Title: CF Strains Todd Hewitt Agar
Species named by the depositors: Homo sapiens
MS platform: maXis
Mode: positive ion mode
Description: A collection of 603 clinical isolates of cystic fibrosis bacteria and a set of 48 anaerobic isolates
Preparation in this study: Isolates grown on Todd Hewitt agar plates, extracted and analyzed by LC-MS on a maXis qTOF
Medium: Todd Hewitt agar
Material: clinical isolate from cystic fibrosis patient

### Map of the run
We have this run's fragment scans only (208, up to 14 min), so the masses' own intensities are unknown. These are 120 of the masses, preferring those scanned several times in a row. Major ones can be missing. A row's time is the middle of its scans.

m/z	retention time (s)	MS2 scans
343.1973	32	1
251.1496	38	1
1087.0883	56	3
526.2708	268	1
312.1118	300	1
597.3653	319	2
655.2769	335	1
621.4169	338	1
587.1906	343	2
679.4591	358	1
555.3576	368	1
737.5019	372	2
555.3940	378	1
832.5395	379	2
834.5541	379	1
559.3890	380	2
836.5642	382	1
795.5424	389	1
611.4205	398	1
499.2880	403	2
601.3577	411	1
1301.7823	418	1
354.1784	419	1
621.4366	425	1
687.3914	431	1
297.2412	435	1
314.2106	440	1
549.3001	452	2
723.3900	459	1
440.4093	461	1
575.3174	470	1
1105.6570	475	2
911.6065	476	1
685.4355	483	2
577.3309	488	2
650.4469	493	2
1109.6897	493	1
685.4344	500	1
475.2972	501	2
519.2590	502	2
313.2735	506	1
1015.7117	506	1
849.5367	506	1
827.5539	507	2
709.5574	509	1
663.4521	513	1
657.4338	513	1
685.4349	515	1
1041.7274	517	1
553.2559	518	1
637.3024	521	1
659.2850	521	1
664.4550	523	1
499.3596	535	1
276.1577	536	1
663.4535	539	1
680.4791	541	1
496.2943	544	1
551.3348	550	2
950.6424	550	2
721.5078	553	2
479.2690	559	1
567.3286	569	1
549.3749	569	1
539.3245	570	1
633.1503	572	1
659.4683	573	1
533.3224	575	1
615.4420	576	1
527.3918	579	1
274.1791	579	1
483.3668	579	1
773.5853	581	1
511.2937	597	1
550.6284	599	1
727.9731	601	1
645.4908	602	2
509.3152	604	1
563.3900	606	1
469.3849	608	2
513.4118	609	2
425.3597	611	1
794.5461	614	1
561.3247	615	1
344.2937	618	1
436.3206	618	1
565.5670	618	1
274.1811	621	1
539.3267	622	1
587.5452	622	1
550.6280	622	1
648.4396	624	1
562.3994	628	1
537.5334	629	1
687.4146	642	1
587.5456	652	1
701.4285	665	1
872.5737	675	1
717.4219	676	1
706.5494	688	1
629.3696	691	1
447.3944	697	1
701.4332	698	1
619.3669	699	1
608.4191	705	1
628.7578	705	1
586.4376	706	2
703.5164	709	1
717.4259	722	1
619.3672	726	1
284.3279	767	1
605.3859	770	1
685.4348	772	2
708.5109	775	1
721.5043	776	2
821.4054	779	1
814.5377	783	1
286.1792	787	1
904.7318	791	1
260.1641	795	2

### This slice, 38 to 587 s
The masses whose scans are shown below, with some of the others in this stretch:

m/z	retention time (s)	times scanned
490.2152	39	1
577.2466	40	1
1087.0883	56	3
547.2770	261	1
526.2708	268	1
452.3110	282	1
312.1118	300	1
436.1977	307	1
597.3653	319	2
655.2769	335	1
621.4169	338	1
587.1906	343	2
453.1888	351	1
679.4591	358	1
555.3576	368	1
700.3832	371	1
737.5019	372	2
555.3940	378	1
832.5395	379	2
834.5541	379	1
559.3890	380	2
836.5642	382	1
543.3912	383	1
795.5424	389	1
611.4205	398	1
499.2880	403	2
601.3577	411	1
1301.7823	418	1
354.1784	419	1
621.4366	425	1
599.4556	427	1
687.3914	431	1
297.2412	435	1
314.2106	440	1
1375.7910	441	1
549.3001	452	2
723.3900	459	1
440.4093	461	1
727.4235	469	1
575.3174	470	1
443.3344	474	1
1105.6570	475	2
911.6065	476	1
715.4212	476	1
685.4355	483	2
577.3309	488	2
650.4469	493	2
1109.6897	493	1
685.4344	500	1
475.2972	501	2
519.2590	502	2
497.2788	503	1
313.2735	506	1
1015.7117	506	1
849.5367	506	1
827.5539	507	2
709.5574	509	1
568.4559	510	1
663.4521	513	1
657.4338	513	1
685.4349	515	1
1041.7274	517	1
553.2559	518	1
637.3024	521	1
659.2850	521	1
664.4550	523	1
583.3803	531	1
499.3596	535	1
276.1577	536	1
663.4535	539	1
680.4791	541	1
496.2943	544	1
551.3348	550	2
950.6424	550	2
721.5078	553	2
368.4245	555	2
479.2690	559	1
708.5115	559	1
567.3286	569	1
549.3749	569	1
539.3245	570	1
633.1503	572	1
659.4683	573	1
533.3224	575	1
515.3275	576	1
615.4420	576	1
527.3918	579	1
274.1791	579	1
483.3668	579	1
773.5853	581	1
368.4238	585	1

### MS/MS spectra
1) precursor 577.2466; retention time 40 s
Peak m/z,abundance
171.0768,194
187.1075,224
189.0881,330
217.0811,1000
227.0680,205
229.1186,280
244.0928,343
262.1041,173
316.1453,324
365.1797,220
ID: C22H37N6O12+; most likely C22H36N6O12 as [M+H]+. No structure assigned.
Fragment ions: 244.0928 C9H14N3O5+; 189.0881 C8H9N6+; 187.1075 C8H15N2O3+; 171.0768 C7H11N2O3+

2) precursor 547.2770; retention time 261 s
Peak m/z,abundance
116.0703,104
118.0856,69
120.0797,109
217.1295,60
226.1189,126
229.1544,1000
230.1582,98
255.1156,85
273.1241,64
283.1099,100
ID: By mass alone: 118.0856 C5H12NO2+, 116.0703 C5H10NO2+.

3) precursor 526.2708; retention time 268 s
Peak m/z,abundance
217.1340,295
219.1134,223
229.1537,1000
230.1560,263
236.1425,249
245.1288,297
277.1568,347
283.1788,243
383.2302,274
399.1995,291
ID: Not annotated.

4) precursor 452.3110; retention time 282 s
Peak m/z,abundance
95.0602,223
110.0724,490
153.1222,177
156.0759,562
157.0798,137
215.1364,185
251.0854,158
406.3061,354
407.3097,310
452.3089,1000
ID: Best ion formula, uncertain: C24H42N3O5+.

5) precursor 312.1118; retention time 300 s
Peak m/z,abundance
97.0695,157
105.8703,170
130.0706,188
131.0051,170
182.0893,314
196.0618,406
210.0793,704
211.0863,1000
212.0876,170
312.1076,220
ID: No confident match or formula.

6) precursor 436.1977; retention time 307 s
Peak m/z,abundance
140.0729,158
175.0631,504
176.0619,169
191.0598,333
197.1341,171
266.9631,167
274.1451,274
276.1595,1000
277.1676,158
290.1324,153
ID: Best ion formula, uncertain: C22H30NO8+. This scan alone may not settle the call.
Fragment ions: 276.1595 C16H22NO3+; 274.1451 C16H20NO3+

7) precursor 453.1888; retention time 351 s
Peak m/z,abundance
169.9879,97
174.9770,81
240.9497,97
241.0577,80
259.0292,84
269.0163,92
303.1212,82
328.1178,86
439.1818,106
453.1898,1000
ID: Best ion formula, uncertain: C24H30NaO7+. Another ion of the same compound would help confirm this.

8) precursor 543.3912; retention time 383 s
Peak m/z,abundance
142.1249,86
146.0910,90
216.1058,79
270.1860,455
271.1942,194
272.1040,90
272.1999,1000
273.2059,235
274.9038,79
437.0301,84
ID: Best ion formula, uncertain: C36H51N2O2+. This scan alone may not settle the call.
Fragment ions: 272.1999 C18H26NO+; 272.1040 C19H14NO+; 270.1860 C18H24NO+

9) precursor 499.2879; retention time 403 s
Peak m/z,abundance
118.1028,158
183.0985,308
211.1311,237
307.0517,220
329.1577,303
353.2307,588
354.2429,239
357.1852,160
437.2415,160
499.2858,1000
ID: Best ion formula, uncertain: C24H44NaO9+.

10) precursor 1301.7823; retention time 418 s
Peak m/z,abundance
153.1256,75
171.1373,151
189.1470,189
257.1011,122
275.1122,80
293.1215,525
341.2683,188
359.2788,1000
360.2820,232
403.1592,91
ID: Best ion formula, uncertain: C64H117O26+.
Fragment ions: 403.1592 C18H27O10+; 359.2788 C20H39O5+; 341.2683 C20H37O4+; 293.1215 C12H21O8+; 275.1122 C12H19O7+; 257.1011 C12H17O6+; 189.1470 C10H21O3+; 171.1373 C10H19O2+; 153.1256 C10H17O+

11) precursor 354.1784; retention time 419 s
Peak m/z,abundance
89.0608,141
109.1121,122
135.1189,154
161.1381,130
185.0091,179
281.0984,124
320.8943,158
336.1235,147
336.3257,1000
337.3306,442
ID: By mass alone: 161.1381 C6H17N4O+.

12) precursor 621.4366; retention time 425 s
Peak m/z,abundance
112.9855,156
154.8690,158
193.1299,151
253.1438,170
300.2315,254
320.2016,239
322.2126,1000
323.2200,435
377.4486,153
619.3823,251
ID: Best ion formula, uncertain: C40H58N2NaO2+. Another ion of the same compound would help confirm this.
Fragment ions: 322.2126 C20H29NNaO+; 320.2016 C22H26NO+; 300.2315 C20H30NO+; 193.1299 C9H18N2NaO+

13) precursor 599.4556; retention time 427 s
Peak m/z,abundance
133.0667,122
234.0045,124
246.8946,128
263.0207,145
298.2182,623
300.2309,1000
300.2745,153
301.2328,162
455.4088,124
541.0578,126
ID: Best ion formula, uncertain: C40H59N2O2+. This scan alone may not settle the call.

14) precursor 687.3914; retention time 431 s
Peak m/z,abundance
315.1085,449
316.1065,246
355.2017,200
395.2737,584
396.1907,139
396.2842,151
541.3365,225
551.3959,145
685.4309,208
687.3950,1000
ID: Best ion formula, uncertain: C33H60NaO13+.
Fragment ions: 687.3950 C33H60NaO13+ (precursor); 551.3959 C32H55O7+; 395.2737 C21H40NaO5+; 315.1085 C14H19O8+

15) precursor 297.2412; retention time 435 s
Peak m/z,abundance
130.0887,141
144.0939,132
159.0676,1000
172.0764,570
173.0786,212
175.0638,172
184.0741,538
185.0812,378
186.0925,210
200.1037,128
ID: Not annotated.

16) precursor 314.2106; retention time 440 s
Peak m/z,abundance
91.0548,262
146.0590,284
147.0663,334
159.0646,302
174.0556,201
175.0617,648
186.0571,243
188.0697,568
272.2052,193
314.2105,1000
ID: C20H28NO2+; most likely C20H27NO2 as [M+H]+. No structure assigned.

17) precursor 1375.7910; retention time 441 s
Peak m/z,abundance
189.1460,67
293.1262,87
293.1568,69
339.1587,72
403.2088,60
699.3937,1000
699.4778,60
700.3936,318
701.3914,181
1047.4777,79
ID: The ion is C68H120NaO26+. Another ion of the same compound would help confirm this. Much of the strong signal is not assigned to this ion.

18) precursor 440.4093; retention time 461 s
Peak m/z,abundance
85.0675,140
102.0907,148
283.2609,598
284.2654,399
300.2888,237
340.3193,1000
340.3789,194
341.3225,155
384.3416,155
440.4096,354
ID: Best ion formula, uncertain: C27H54NO3+.
Fragment ions: 440.4096 C27H54NO3+ (precursor); 340.3193 C21H42NO2+; 300.2888 C18H38NO2+; 283.2609 C18H35O2+; 102.0907 C5H12NO+

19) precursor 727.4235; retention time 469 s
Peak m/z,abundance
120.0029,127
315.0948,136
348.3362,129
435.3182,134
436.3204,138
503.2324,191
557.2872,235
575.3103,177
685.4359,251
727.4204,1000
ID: Best ion formula, uncertain: C36H64NaO13+. This scan alone may not settle the call.

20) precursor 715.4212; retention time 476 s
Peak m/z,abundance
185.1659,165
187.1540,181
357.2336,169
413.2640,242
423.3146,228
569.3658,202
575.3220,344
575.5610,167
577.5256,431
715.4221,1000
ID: Losses from the precursor: C6H10O4 to 569.3658.

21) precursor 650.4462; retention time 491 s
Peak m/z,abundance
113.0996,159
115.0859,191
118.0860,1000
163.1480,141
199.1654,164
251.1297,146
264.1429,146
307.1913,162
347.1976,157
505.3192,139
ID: By mass alone: 163.1480 C12H19+, 118.0860 C5H12NO2+, 115.0859 C5H11N2O+.

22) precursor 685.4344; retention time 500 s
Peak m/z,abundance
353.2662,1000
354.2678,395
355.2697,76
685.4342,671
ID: The ion is C42H63NaO4P+. Another ion of the same compound would help confirm this.

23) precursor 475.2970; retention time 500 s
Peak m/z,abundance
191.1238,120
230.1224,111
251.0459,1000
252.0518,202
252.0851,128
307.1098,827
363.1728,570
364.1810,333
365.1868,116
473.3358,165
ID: Best ion formula, uncertain: C28H44O4P+. Class: Organic phosphoric acids and derivatives.
Chance of each structure for C28H43O4P [M+H]+: bis(4-tert-butylphenyl) 2-ethylhexyl phosphate, CCCCC(CC)COP(=O)(Oc1ccc(C(C)(C)C)cc1)Oc1ccc(C(C)(C)C)cc1, p=20%; CC(C)(C)CC(C)(C)c1ccc(OP(=O)(O)Oc2ccc(C(C)(C)CC(C)(C)C)cc2)cc1, p=16%; bis(2,4-ditert-butylphenyl) hydrogen phosphate, CC(C)(C)c1ccc(OP(=O)(O)Oc2ccc(C(C)(C)C)cc2C(C)(C)C)c(C(C)(C)C)c1, p=7%; bis(4-octylphenyl) hydrogen phosphate, CCCCCCCCc1ccc(OP(=O)(O)Oc2ccc(CCCCCCCC)cc2)cc1, p=3%; not listed, p=54%
Fragment ions: 363.1728 C20H28O4P+; 307.1098 C16H20O4P+; 251.0459 C12H12O4P+

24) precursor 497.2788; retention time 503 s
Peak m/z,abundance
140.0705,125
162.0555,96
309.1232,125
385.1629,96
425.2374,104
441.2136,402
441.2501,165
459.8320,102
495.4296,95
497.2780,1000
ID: Best ion formula, uncertain: C28H43NaO4P+. Another ion of the same compound would help confirm this.

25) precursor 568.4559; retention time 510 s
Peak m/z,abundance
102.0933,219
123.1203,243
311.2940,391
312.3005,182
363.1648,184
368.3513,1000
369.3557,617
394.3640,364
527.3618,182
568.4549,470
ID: Best ion formula, uncertain: C33H62NO6+. This scan alone may not settle the call.

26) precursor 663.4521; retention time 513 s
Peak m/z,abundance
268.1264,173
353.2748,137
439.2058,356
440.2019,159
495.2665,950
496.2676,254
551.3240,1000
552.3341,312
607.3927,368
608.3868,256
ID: [M+H]+ of C42H63O4P; a weak lead is Tris(2,4-di-tert-butylphenyl)phosphate, CC(C)(C)c1ccc(OP(=O)(Oc2ccc(C(C)(C)C)cc2C(C)(C)C)Oc2ccc(C(C)(C)C)cc2C(C)(C)C)c(C(C)(C)C)c1 or something close to it. Class: Organic phosphoric acids and derivatives.
Chance of each structure for C42H63O4P [M+H]+: Tris(2,4-di-tert-butylphenyl)phosphate, CC(C)(C)c1ccc(OP(=O)(Oc2ccc(C(C)(C)C)cc2C(C)(C)C)Oc2ccc(C(C)(C)C)cc2C(C)(C)C)c(C(C)(C)C)c1, p=43%; tris(2,6-ditert-butylphenyl) phosphate, CC(C)(C)c1cccc(C(C)(C)C)c1OP(=O)(Oc1c(C(C)(C)C)cccc1C(C)(C)C)Oc1c(C(C)(C)C)cccc1C(C)(C)C, p=5%; tris(2,5-ditert-butylphenyl) phosphate, CC(C)(C)c1ccc(C(C)(C)C)c(OP(=O)(Oc2cc(C(C)(C)C)ccc2C(C)(C)C)Oc2cc(C(C)(C)C)ccc2C(C)(C)C)c1, p=3%; not listed, p=49%
Fragment ions: 607.3927 C38H56O4P+ loss of C4H8; 551.3240 C34H48O4P+; 495.2665 C30H40O4P+

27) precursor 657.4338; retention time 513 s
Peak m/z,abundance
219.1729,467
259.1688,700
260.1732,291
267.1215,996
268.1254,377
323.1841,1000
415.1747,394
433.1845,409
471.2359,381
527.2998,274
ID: [M+H]+ of C39H60O8; best candidate, uncertain: CC(C)(C)c1cc(CCC(=O)OCC(CO)(CO)COC(=O)CCc2cc(C(C)(C)C)c(O)c(C(C)(C)C)c2)cc(C(C)(C)C)c1O.
Chance of each structure for C39H60O8 [M+H]+: CC(C)(C)c1cc(CCC(=O)OCC(CO)(CO)COC(=O)CCc2cc(C(C)(C)C)c(O)c(C(C)(C)C)c2)cc(C(C)(C)C)c1O, p=70%; not listed, p=30%
Fragment ions: 527.2998 C31H43O7+; 471.2359 C27H35O7+; 433.1845 C23H29O8+; 415.1747 C23H27O7+; 323.1841 C18H27O5+; 267.1215 C14H19O5+; 259.1688 C17H23O2+; 219.1729 C15H23O+

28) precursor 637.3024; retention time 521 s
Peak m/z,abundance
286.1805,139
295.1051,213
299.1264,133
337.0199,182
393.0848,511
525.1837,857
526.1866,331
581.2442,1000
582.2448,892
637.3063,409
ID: Best ion formula, uncertain: C23H46N6NaO13+. This scan alone may not settle the call.
Fragment ions: 637.3063 C23H46N6NaO13+ (precursor); 286.1805 C18H24NO2+

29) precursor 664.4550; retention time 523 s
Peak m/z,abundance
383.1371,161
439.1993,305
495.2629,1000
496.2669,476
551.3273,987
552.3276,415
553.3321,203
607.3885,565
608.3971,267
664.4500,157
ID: Best ion formula, uncertain: C42H64O4P+. The selected precursor is its M+1 isotope peak.

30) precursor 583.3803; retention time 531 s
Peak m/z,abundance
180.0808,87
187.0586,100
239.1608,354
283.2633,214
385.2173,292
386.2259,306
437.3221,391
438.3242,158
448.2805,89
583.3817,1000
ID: Losses from the precursor: C6H10O4 to 437.3221.

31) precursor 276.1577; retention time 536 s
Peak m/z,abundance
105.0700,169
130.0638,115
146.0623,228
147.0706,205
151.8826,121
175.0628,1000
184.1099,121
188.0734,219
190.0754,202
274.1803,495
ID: Best ion formula, uncertain: C16H22NO3+.
Fragment ions: 130.0638 C9H8N+; 105.0700 C8H9+

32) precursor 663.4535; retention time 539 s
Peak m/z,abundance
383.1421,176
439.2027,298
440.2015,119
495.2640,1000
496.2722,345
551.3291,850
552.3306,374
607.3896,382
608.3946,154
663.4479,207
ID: Formula C42H63O4P, ion [M+H]+. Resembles Tris(2,4-di-tert-butylphenyl)phosphate (CC(C)(C)c1ccc(OP(=O)(Oc2ccc(C(C)(C)C)cc2C(C)(C)C)Oc2ccc(C(C)(C)C)cc2C(C)(C)C)c(C(C)(C)C)c1) but not peak for peak; possibly an isomer. (Organic acids and derivatives / Organic phosphoric acids and derivatives).
Fragment ions: 663.4479 C42H64O4P+ (precursor); 607.3896 C38H56O4P+ loss of C4H8; 551.3291 C34H48O4P+; 495.2640 C30H40O4P+; 439.2027 C26H32O4P+; 383.1421 C22H24O4P+

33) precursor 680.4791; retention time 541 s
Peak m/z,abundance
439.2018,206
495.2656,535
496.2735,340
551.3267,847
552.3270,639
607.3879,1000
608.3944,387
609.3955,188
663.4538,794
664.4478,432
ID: Comes out with scan 32, and the two masses fit one molecule, C42H63O4P, as [M+H]+ there and [M+NH4]+ here. So this ion is probably C42H67NO4P+.
Fragment ions: 664.4478 C41H63NO4P+ loss of CH4; 663.4538 C42H64O4P+ loss of NH3; 607.3879 C38H56O4P+ loss of C4H11N; 551.3267 C34H48O4P+; 495.2656 C30H40O4P+; 439.2018 C26H32O4P+

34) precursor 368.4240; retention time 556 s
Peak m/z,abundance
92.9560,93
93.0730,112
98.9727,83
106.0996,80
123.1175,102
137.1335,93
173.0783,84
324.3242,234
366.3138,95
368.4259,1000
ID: Best ion formula, uncertain: C25H54N+. This scan alone may not settle the call.

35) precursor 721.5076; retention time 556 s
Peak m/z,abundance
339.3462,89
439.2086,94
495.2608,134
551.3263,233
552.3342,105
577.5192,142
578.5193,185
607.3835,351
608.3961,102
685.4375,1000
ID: Best ion formula, uncertain: C44H70N2O4P+. Another ion of the same compound would help confirm this.

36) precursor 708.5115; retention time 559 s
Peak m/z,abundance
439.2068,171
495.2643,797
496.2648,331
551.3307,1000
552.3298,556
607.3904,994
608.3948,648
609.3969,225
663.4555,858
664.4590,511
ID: Losses from the precursor: C2H7N to 663.4555.

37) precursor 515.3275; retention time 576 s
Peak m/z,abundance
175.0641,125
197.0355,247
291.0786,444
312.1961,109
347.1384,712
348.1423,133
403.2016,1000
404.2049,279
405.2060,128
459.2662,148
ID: C31H48O4P+; most likely C31H47O4P as [M+H]+. No structure assigned.
Chance of each structure for C31H47O4P [M+H]+: CC(=O)CP(=O)(Oc1ccc(C(C)(C)C)cc1C(C)(C)C)Oc1ccc(C(C)(C)C)cc1C(C)(C)C (in silico), p=6%; CC(C)(C)c1cc2c(c(C(C)(C)C)c1)OP(=O)(O)Oc1c(cc(C(C)(C)C)cc1C(C)(C)C)CCC2, p=6%; not listed, p=88%
Fragment ions: 459.2662 C27H40O4P+ loss of C4H8; 403.2016 C23H32O4P+; 347.1384 C19H24O4P+; 291.0786 C15H16O4P+; 197.0355 C9H10O3P+

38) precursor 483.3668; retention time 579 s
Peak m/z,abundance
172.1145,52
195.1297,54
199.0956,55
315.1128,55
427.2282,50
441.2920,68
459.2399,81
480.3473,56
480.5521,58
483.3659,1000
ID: Best ion formula, uncertain: C26H52NaO6+. Another ion of the same compound would help confirm this.

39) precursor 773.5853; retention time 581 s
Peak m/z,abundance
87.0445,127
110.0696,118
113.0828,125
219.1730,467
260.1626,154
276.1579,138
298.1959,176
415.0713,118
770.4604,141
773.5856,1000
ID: By mass alone: 87.0445 C4H7O2+.

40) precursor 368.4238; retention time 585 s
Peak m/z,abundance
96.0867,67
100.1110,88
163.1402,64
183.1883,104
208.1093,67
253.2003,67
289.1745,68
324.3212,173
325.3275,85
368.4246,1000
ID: Best ion formula, uncertain: C25H54N+. This scan alone may not settle the call.

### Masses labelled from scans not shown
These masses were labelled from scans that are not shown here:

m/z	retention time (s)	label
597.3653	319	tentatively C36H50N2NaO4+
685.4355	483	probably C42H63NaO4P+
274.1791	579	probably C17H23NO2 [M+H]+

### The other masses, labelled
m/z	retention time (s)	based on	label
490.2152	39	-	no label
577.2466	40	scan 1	probably C22H36N6O12 [M+H]+
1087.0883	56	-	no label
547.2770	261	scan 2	no label
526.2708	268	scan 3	no label
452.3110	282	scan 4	tentatively C24H42N3O5+
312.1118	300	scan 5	no label
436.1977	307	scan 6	tentatively C22H30NO8+
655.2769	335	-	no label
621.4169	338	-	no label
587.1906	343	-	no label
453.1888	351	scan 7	tentatively C24H30NaO7+
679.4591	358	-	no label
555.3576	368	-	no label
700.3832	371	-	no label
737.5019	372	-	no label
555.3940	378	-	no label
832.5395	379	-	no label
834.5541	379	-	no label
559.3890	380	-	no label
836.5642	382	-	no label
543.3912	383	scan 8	tentatively C36H51N2O2+
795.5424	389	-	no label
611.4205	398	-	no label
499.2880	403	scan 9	tentatively C24H44NaO9+
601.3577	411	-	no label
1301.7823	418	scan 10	tentatively C64H117O26+
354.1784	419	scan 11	no label
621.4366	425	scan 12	tentatively C40H58N2NaO2+
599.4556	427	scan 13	tentatively C40H59N2O2+
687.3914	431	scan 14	tentatively C33H60NaO13+
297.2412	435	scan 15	no label
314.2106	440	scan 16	probably C20H27NO2 [M+H]+
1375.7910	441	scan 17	probably C68H120NaO26+ (the spectrum may be mixed)
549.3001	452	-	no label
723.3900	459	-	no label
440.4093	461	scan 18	tentatively C27H54NO3+
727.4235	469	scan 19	tentatively C36H64NaO13+
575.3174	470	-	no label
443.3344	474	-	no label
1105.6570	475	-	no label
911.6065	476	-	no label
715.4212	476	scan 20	no label
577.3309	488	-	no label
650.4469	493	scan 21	no label
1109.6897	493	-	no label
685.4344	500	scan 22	probably C42H63NaO4P+
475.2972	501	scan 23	tentatively C28H44O4P+
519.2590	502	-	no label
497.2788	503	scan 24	tentatively C28H43NaO4P+
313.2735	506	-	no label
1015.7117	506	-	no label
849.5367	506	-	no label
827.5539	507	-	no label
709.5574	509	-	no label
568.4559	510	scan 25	tentatively C33H62NO6+
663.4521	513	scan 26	tentatively Tris(2,4-di-tert-butylphenyl)phosphate or an isomer, C42H63O4P [M+H]+, usually a lab contaminant
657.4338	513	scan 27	tentatively CC(C)(C)c1cc(CCC(=O)OCC(CO)(CO)COC(=O)CCc2cc(C(C)(C)C)c(O)c(C(C)(C)C)c2)cc(C(C)(C)C)c1O, C39H60O8 [M+H]+, usually a lab contaminant
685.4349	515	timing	probably [M+Na]+ of the molecule that gives 663.4521 (tentatively Tris(2,4-di-tert-butylphenyl)phosphate or an isomer), usually a lab contaminant
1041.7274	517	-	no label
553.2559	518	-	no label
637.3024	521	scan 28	tentatively C23H46N6NaO13+
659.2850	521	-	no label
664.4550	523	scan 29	perhaps an isotope peak of C42H64O4P+
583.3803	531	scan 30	no label
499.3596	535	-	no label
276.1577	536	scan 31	tentatively C16H22NO3+
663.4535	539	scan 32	tentatively Tris(2,4-di-tert-butylphenyl)phosphate or an isomer, C42H63O4P [M+H]+, usually a lab contaminant
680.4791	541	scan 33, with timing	probably [M+NH4]+ of the molecule that gives 663.4535 (tentatively Tris(2,4-di-tert-butylphenyl)phosphate or an isomer), usually a lab contaminant
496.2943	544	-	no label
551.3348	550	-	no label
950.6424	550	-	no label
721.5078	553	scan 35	tentatively C44H70N2O4P+
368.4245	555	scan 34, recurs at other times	tentatively C25H54N+ (perhaps background, or a peak's tail)
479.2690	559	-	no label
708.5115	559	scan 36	no label
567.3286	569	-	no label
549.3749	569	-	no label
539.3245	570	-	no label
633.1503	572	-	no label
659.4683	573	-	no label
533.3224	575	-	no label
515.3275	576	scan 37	probably C31H47O4P [M+H]+
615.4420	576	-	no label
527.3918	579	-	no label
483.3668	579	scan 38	tentatively C26H52NaO6+
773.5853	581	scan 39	no label
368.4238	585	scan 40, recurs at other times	tentatively C25H54N+ (perhaps background, or a peak's tail)

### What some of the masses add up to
- At 513 s, 2 masses probably come from one molecule, tentatively Tris(2,4-di-tert-butylphenyl)phosphate or an isomer (C42H63O4P), usually a lab contaminant: 663.4521 [M+H]+ and 685.4349 [M+Na]+.
- At 539 s, 2 masses probably come from one molecule, tentatively Tris(2,4-di-tert-butylphenyl)phosphate or an isomer (C42H63O4P), usually a lab contaminant: 663.4535 [M+H]+ and 680.4791 [M+NH4]+.